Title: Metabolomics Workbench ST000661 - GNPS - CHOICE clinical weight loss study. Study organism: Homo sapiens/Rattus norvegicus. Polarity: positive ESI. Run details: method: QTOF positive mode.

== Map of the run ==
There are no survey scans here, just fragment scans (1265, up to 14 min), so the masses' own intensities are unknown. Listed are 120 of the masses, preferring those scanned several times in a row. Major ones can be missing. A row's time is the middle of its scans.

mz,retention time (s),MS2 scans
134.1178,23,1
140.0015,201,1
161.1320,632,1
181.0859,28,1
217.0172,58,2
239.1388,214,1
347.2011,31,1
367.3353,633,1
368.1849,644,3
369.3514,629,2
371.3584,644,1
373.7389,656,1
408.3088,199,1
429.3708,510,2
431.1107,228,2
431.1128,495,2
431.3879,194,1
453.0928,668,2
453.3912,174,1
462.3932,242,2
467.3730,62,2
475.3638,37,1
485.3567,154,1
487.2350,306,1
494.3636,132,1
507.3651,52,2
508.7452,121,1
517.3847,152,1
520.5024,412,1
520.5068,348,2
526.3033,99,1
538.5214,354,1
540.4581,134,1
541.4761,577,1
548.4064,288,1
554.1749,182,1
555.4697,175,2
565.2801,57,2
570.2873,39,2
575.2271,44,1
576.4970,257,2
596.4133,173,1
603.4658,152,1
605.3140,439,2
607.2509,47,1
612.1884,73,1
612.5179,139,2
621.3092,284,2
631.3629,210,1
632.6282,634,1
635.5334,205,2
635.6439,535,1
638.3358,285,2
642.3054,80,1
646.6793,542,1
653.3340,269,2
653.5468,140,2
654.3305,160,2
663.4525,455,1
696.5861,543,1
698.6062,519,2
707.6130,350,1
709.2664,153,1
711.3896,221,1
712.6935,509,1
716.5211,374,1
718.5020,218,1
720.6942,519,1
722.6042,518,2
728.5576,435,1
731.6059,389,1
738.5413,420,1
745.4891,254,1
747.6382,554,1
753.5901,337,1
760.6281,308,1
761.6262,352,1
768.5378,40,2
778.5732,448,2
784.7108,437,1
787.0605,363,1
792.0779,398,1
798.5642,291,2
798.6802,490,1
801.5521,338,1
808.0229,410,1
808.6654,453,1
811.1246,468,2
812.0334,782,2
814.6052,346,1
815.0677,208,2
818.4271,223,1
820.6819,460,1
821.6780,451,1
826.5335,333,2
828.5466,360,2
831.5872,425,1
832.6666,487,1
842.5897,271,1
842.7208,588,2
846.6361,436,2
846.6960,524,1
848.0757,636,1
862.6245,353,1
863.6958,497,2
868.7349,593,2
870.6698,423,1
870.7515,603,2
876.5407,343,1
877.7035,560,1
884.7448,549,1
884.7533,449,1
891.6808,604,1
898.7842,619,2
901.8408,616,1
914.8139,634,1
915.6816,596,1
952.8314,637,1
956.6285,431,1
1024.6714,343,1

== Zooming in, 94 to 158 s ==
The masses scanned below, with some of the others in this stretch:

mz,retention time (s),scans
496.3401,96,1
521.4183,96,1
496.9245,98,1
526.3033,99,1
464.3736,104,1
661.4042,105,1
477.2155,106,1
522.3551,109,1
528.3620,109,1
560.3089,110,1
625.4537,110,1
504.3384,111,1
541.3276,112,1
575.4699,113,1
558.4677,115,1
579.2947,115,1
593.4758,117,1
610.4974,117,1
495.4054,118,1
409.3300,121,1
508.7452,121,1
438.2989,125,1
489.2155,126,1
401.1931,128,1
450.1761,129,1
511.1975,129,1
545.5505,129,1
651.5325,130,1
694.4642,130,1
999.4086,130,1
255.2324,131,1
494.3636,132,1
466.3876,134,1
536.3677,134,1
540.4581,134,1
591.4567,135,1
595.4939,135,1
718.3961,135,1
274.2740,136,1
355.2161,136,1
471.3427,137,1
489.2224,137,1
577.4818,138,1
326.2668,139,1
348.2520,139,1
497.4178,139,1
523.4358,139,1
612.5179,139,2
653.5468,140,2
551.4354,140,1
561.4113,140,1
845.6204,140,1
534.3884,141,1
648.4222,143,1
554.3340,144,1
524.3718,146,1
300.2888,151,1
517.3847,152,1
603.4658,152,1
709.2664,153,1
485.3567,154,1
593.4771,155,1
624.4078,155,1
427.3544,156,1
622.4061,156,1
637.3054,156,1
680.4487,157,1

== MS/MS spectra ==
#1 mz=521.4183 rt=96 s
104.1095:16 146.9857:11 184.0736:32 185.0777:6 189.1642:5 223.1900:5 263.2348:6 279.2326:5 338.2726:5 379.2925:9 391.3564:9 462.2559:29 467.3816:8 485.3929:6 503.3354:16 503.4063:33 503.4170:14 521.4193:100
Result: No formula scored well. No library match.

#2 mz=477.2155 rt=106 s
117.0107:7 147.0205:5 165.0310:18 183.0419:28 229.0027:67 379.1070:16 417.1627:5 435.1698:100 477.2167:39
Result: Ion formula probably C22H39O7P2+. Estimated probability 0.74. Likely class: Benzene and substituted derivatives.
Assigned peaks:
- m/z 147.0205 C5H8O3P+
- m/z 165.0310 C5H10O4P+
- m/z 229.0027 C5H11O6P2+
- m/z 379.1070 C15H25O7P2+ (C7H14 lost)
- m/z 435.1698 C19H33O7P2+ (C3H6 lost)
- m/z 477.2167 C22H39O7P2+ precursor

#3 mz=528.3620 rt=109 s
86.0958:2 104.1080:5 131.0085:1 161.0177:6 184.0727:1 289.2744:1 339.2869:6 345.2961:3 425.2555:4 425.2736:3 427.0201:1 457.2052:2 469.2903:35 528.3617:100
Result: Losses from the precursor: C3H9N to 469.2903. Small ions: 104.1080 C5H14NO+, 86.0958 C5H12N+. No formula scored well. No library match.

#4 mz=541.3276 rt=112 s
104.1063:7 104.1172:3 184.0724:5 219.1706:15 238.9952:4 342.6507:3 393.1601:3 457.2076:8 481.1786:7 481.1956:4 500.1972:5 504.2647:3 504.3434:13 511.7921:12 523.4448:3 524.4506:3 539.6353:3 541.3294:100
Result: Small ions: 104.1172 C4H14N3+, 104.1063 C5H14NO+. Possible markers: 104.1063 (choline). No formula scored well. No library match.

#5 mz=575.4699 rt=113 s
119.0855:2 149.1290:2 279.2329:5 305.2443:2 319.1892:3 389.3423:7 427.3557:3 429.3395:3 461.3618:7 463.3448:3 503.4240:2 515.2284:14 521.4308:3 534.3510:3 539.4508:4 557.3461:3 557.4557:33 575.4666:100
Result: Ion formula probably C36H63O5+. This scan alone may not settle the call. Estimated probability 0.84.
Assigned peaks:
- m/z 119.0855 C9H11+
- m/z 279.2329 C18H31O2+
- m/z 319.1892 C19H27O4+
- m/z 389.3423 C26H45O2+
- m/z 427.3557 C29H47O2+
- m/z 429.3395 C28H45O3+
- m/z 461.3618 C29H49O4+
- m/z 463.3448 C28H47O5+
- m/z 503.4240 C36H55O+
- m/z 557.4557 C36H61O4+ (H2O lost)
- m/z 575.4666 C36H63O5+ precursor

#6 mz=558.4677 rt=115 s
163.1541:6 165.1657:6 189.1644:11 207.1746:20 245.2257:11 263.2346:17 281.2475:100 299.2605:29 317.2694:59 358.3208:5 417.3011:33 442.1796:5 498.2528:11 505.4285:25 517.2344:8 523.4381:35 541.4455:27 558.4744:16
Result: Ion formula probably C32H64NO6+. Estimated probability 0.89.
Assigned peaks:
- m/z 189.1644 C14H21+
- m/z 207.1746 C14H23O+
- m/z 245.2257 C18H29+
- m/z 281.2475 C18H33O2+
- m/z 317.2694 C18H37O4+
- m/z 505.4285 C32H57O4+ (2 H2O + NH3 lost)
- m/z 523.4381 C32H59O5+ (H2O + NH3 lost)
- m/z 541.4455 C32H61O6+ (NH3 lost)
- m/z 558.4744 C32H64NO6+ precursor

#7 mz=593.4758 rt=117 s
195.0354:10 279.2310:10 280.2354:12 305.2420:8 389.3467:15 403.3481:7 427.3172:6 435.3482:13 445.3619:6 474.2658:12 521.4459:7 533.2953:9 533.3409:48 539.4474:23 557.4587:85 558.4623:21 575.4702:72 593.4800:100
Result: C36H65O6+; most likely C36H64O6 as [M+H]+. No structure assigned. This scan alone may not settle the call. Estimated probability 0.72.
Assigned peaks:
- m/z 279.2310 C18H31O2+
- m/z 435.3482 C27H47O4+
- m/z 539.4474 C36H59O3+ (3 H2O lost)
- m/z 557.4587 C36H61O4+ (2 H2O lost)
- m/z 575.4702 C36H63O5+ (H2O lost)
- m/z 593.4800 C36H65O6+ precursor

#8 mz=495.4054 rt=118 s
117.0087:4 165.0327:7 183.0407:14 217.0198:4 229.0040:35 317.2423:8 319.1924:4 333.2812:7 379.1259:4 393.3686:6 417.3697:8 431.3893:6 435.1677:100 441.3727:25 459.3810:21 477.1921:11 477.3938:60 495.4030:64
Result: Ion formula probably C30H55O5+. This scan alone may not settle the call.

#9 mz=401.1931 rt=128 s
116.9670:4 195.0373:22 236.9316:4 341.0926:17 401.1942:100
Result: Ion formula probably C21H30NaO6+. This scan alone may not settle the call.

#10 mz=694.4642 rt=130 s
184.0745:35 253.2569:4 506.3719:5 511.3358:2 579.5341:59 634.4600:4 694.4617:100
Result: Ion formula probably C35H69NO10P+.

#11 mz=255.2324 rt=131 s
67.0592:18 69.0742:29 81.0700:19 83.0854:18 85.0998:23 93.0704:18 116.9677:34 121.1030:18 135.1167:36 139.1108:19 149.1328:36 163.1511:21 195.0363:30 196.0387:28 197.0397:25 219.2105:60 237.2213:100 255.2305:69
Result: Ion formula C16H31O2+; adduct and structure open.

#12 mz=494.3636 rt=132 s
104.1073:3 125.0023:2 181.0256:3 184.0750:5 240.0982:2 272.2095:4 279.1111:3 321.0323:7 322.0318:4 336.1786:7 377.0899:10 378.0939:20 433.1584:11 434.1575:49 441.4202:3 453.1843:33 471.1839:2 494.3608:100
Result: Ion formula probably C25H53NO6P+. Much of the strong signal is not assigned to this ion.

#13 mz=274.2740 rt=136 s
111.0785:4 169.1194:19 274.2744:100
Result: Ion formula C16H36NO2+; adduct and structure open. This scan alone may not settle the call.

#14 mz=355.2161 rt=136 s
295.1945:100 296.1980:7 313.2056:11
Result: Losses from the precursor: C2H2O to 313.2056, C2H4O2 to 295.1945. No formula scored well. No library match.

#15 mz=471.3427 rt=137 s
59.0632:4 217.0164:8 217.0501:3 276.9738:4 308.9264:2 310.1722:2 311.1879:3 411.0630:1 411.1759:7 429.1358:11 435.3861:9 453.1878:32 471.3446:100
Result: Ion formula C28H48NaO4+; adduct and structure open. This ion alone may not settle the call.

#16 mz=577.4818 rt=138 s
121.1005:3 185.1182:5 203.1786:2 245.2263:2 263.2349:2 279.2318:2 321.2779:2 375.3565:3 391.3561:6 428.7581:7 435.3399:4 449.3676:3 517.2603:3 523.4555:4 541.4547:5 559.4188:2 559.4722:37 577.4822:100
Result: C36H65O5+; most likely C36H64O5 as [M+H]+. No structure assigned. Estimated probability 0.74.
Assigned peaks:
- m/z 121.1005 C9H13+
- m/z 185.1182 C10H17O3+
- m/z 203.1786 C15H23+
- m/z 245.2263 C18H29+
- m/z 279.2318 C18H31O2+
- m/z 321.2779 C21H37O2+
- m/z 391.3561 C26H47O2+
- m/z 559.4722 C36H63O4+ (H2O lost)
- m/z 577.4822 C36H65O5+ precursor

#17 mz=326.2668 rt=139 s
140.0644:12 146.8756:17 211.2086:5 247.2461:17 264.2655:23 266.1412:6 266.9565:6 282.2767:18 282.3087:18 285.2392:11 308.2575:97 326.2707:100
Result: Ion formula probably C19H36NO3+.

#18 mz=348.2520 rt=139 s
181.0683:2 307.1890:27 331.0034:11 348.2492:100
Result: Ion formula probably C19H35NNaO3+. This ion alone may not settle the call.

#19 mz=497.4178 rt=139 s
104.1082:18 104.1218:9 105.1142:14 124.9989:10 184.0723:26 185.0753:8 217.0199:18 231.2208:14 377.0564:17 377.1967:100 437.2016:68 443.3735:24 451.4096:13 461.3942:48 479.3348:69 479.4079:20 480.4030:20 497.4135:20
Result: Losses from the precursor: H2O to 479.4079. Small ions: 105.1142 C3H13N4+, 104.1082 C5H14NO+. Possible markers: 104.1082 (choline). No formula scored well. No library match.

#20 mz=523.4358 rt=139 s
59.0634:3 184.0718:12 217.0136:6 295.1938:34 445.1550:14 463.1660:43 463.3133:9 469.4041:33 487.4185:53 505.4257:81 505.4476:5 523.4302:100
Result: Ion formula probably C32H59O5+. This scan alone may not settle the call. Estimated probability 0.72.
Assigned peaks:
- m/z 469.4041 C32H53O2+ (3 H2O lost)
- m/z 487.4185 C32H55O3+ (2 H2O lost)
- m/z 505.4257 C32H57O4+ (H2O lost)
- m/z 523.4302 C32H59O5+ precursor

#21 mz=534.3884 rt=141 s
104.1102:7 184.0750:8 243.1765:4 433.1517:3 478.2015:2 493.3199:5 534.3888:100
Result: Tentatively the lipid LPC O-20:2 (C28H56NO6P, [M+H]+).

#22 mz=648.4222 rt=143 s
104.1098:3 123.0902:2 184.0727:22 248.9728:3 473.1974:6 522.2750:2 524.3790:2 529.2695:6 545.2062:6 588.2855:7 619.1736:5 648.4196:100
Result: Ion formula probably C33H63NO9P+.

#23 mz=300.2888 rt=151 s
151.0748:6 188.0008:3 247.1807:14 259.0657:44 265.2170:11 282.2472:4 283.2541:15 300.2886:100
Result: Ion formula probably C18H38NO2+.

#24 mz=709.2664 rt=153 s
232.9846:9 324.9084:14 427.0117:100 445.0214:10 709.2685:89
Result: Formula candidates: C27H50O19P+, score 0.37. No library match.

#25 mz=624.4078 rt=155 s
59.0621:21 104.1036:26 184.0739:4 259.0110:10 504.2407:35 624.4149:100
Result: Ion formula probably C31H61NO9P+. The selected precursor is its M+2 isotope peak.

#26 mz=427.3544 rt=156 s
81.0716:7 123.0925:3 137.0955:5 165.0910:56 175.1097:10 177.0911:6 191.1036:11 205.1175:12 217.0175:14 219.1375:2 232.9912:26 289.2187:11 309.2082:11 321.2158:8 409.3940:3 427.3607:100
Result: Ion formula probably C29H47O2+.

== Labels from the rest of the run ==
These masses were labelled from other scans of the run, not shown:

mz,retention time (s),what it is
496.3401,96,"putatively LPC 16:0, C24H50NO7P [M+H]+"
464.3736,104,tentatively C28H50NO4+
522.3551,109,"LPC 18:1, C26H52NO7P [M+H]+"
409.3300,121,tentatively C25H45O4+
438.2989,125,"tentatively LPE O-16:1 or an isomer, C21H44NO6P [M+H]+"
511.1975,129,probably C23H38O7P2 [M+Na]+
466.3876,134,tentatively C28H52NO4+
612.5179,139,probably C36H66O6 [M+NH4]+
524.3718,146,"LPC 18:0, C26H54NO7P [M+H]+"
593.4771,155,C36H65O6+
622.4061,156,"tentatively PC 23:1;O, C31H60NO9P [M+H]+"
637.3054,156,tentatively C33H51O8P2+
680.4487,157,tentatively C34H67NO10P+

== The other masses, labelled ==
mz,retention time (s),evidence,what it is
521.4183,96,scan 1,unlabelled
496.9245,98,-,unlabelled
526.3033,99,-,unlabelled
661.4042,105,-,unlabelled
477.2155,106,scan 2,tentatively C22H39O7P2+
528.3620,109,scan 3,unlabelled
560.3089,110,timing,probably [M+K]+ of the molecule that gives 522.3551 (LPC 18:1)
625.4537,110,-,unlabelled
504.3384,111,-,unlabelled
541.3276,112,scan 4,unlabelled
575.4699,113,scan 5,tentatively C36H63O5+
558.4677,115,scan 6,tentatively C32H64NO6+
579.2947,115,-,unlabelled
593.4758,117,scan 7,probably C36H64O6 [M+H]+
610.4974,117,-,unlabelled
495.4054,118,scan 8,tentatively C30H55O5+
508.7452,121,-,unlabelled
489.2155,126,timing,probably [M+H]+ of the molecule that gives 511.1975 (C23H38O7P2)
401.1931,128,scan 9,tentatively C21H30NaO6+
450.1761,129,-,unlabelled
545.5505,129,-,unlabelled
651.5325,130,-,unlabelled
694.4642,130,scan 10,tentatively C35H69NO10P+
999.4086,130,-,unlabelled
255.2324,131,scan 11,probably C16H31O2+
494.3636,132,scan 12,tentatively C25H53NO6P+ (the spectrum may be mixed)
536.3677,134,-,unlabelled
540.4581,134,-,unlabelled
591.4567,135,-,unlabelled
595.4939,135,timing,probably [M+H]+ of the molecule that gives 612.5179 (C36H66O6)
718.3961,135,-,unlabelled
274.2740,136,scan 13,probably C16H36NO2+
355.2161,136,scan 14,unlabelled
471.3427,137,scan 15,probably C28H48NaO4+
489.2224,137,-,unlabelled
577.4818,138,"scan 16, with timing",probably [M+H-H2O]+ of the molecule that gives 612.5179 (C36H66O6)
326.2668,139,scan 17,tentatively C19H36NO3+
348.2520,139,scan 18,tentatively C19H35NNaO3+
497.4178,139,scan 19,unlabelled
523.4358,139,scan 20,tentatively C32H59O5+
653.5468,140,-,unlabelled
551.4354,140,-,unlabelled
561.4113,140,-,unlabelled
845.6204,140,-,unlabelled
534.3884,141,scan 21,"tentatively LPC O-20:2, C28H56NO6P [M+H]+"
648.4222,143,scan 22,tentatively C33H63NO9P+
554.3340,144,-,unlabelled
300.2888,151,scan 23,tentatively C18H38NO2+
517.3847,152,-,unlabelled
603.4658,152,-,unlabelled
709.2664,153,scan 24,unlabelled
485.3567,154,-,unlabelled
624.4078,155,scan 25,perhaps an isotope peak of C31H61NO9P+
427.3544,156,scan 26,tentatively C29H47O2+

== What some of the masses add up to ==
- At 109 s, 2 masses probably come from one molecule, LPC 18:1 (C26H52NO7P): 522.3551 [M+H]+ and 560.3089 [M+K]+.
- At 129 s, 2 masses probably come from one molecule, C23H38O7P2: 511.1975 [M+Na]+ and 489.2155 [M+H]+.
- At 139 s, 3 masses probably come from one molecule, C36H66O6: 612.5179 [M+NH4]+, 595.4939 [M+H]+ and 577.4818 [M+H-H2O]+.